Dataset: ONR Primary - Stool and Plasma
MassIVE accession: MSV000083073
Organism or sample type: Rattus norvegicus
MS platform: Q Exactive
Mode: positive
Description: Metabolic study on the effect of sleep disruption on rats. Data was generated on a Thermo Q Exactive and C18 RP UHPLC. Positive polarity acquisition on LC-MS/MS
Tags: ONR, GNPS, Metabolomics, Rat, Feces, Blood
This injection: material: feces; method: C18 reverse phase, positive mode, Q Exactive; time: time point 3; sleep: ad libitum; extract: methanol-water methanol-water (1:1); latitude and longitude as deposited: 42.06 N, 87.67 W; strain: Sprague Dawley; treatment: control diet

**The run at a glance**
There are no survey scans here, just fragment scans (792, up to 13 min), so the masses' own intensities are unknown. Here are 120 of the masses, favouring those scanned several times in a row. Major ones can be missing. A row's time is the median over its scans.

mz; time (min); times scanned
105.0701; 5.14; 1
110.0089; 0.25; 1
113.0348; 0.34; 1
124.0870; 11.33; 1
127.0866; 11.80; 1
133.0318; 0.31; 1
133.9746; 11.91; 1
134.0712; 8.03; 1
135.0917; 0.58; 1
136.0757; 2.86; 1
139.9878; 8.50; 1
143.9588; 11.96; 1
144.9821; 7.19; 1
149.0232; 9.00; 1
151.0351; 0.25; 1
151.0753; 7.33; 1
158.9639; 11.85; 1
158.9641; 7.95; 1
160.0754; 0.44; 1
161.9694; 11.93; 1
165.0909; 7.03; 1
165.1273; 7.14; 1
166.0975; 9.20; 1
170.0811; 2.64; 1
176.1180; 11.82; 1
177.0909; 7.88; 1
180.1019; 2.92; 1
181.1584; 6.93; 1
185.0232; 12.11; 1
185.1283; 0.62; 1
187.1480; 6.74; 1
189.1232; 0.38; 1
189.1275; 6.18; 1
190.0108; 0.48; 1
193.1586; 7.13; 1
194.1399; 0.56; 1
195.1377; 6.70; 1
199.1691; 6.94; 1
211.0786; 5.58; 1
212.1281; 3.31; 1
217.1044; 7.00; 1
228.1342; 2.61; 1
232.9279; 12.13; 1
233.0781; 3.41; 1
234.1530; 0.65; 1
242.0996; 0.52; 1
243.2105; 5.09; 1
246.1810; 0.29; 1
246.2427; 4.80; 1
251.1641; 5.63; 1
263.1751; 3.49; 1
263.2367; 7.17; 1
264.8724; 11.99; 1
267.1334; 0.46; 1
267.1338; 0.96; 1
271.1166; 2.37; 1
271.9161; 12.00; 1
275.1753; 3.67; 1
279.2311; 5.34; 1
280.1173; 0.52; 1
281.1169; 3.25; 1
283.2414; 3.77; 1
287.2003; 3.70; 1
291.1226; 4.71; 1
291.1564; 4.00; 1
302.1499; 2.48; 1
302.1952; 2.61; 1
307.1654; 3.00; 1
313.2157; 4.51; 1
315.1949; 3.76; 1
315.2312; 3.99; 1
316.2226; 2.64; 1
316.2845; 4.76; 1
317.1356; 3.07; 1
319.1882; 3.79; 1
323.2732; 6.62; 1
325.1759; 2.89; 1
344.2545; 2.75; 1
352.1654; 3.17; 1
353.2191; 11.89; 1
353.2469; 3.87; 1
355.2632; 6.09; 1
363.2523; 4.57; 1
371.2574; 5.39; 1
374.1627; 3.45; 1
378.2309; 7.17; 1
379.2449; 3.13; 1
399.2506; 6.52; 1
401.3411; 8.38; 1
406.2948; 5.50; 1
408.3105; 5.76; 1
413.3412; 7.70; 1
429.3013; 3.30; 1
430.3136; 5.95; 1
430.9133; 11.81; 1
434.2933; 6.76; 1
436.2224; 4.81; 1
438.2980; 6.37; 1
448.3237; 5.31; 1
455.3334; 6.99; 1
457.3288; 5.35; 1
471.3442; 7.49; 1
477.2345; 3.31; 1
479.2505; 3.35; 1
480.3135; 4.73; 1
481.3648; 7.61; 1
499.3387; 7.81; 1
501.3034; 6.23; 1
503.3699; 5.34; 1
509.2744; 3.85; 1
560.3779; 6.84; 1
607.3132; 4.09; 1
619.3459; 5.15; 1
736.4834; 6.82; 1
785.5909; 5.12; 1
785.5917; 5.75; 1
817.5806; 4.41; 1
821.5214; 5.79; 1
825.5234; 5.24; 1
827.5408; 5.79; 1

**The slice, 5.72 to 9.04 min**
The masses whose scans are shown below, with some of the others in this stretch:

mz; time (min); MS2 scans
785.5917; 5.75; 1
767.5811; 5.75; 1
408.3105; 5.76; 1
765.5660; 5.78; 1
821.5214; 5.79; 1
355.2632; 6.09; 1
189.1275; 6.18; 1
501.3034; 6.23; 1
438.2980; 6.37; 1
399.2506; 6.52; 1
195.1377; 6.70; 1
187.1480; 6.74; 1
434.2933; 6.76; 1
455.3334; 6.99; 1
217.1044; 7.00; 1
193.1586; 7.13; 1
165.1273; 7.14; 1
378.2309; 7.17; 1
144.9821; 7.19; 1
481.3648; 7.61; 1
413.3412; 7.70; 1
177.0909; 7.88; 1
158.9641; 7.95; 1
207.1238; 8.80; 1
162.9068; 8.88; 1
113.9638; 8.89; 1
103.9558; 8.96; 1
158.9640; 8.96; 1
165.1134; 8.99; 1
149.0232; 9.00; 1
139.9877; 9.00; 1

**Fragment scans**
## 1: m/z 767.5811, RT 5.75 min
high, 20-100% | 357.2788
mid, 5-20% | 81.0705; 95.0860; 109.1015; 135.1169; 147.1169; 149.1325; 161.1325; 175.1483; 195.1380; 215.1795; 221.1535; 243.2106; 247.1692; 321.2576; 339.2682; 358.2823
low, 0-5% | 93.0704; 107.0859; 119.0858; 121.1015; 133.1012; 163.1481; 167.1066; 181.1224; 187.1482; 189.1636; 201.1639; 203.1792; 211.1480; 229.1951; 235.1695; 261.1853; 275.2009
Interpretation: Tentatively CC(CCC(=O)OC1CCC2(C)C(CCC3C2CC(O)C2(C)C(C(C)CCC(=O)O)CCC32)C1)C1CCC2C3CCC4CC(O)CCC4(C)C3CC(O)C12C or a related isomer (C48H78O7, [M+H]+).

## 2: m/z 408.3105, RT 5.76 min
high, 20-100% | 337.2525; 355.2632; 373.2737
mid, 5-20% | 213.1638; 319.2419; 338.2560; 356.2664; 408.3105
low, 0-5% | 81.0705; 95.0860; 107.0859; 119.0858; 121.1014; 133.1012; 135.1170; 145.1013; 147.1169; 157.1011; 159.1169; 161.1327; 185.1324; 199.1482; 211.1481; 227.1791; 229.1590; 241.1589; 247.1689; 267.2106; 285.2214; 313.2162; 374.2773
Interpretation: Losses from the precursor: H2O + NH3 to 373.2737. Tentatively 7alpha-hydroxy-3-oxo-5beta-cholan-24-oate, CC(CCC(=O)O)C1CCC2C3C(O)CC4CC(=O)CCC4(C)C3CCC12C or a related isomer (C24H38O4, [M+NH4]+).

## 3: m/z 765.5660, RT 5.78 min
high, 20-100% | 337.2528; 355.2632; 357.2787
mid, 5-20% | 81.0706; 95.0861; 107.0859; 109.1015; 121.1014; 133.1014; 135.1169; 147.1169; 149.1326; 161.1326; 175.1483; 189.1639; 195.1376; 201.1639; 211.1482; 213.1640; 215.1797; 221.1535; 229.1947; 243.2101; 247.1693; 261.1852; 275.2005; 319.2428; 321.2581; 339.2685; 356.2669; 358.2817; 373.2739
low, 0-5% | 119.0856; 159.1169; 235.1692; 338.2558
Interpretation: Tentatively CC(CCC(=O)OC1CCC2(C)C(C1)CC(O)C1C2CCC2(C)C(C(C)CCC(=O)O)CCC12)C1CCC2C3C(=O)CC4CC(O)CCC4(C)C3CCC12C or a related isomer (C48H76O7, [M+H]+). Likely class: Steroids and steroid derivatives. A better scan would help confirm this.
Chance of each structure:
CC(CCC(=O)OC1CCC2(C)C(C1)CC(O)C1C2CCC2(C)C(C(C)CCC(=O)O)CCC12)C1CCC2C3C(=O)CC4CC(O)CCC4(C)C3CCC12C as [M+H]+, p=0.22
CC(CCC(=O)O)C1CCC2C3C(O)CC4CC(OC(=O)CCC(C)C5CCC6C7C(O)CC8CC(O)CCC8(C)C7CC(O)C56C)CCC4(C)C3CCC12C as [M+H-H2O]+, p=0.07
CC(CCC(=O)OC1CCC2(C)C(CCC3C2CC(O)C2(C)C(C(C)CCC(=O)O)CCC32)C1)C1CCC2C3CCC4CC(O)CCC4(C)C3CC(=O)C12C as [M+H]+, p=0.04
not listed, p=0.67

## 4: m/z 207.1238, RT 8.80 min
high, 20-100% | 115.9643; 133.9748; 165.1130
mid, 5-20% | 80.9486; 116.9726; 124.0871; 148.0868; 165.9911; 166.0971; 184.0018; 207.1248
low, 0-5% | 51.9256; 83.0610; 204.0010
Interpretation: Losses from the precursor: C2H2O to 165.1130. The ion is C10H15N4O+. A better scan would help confirm this. Much of the strong signal is not assigned to this ion.

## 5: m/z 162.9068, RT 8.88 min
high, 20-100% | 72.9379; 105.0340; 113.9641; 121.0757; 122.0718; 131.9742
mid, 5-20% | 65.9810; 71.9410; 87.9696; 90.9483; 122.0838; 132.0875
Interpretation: Likely inorganic or metal-containing ion.

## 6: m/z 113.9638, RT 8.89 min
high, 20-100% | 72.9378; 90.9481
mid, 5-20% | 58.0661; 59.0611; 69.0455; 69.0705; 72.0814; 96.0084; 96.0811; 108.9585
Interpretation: Reads as iron adduct ion (FeC2H4NO+).

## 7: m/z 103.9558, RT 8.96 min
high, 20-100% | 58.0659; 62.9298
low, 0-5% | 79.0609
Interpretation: Likely inorganic or metal-containing ion. A better scan would help confirm this.

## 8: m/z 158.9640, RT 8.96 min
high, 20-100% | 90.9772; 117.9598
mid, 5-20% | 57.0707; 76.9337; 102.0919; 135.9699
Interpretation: Likely salt cluster ion.

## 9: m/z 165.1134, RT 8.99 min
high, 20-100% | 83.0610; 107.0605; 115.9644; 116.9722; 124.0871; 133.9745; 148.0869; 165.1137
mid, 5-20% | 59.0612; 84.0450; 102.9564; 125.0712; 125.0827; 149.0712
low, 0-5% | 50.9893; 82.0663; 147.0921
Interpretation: Losses from the precursor: NH3 to 148.0869. Best ion formula, uncertain: C8H13N4+.

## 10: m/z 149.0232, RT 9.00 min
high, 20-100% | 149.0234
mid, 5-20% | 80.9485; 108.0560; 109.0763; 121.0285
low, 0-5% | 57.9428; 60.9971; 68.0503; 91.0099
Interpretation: Losses from the precursor: CO to 121.0285. Best ion formula, uncertain: C8H5O3+.

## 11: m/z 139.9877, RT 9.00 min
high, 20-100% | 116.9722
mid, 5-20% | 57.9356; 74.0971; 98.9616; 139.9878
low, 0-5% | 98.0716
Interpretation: Reads as nickel adduct ion (NiC4H6N2+).

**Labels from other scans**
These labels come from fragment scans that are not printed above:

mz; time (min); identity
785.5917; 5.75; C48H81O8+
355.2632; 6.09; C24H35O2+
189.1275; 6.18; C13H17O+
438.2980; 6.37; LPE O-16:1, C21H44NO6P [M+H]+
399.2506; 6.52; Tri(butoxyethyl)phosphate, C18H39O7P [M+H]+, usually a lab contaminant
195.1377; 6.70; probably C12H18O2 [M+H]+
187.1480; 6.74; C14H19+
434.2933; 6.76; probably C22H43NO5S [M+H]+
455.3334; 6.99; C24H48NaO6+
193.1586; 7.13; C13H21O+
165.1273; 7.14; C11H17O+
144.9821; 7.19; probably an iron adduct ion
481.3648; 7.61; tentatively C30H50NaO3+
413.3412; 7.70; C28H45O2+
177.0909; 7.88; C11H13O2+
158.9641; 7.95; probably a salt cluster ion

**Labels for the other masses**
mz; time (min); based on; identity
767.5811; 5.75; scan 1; tentatively CC(CCC(=O)OC1CCC2(C)C(CCC3C2CC(O)C2(C)C(C(C)CCC(=O)O)CCC32)C1)C1CCC2C3CCC4CC(O)CCC4(C)C3CC(O)C12C or an isomer, C48H78O7 [M+H]+
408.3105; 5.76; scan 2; tentatively 7alpha-hydroxy-3-oxo-5beta-cholan-24-oate or an isomer, C24H38O4 [M+NH4]+
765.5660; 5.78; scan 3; tentatively CC(CCC(=O)OC1CCC2(C)C(C1)CC(O)C1C2CCC2(C)C(C(C)CCC(=O)O)CCC12)C1CCC2C3C(=O)CC4CC(O)CCC4(C)C3CCC12C or an isomer, C48H76O7 [M+H]+
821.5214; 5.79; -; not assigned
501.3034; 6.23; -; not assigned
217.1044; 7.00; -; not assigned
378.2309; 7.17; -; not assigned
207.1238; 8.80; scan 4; probably C10H15N4O+ (the spectrum may be mixed)
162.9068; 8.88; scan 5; probably an inorganic or metal-containing ion
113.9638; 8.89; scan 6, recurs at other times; probably an iron adduct ion (perhaps background, or a peak's tail)
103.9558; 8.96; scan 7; probably an inorganic or metal-containing ion
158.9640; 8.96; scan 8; probably a salt cluster ion
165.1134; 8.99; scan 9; tentatively C8H13N4+
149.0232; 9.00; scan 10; tentatively C8H5O3+
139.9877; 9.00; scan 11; probably a nickel adduct ion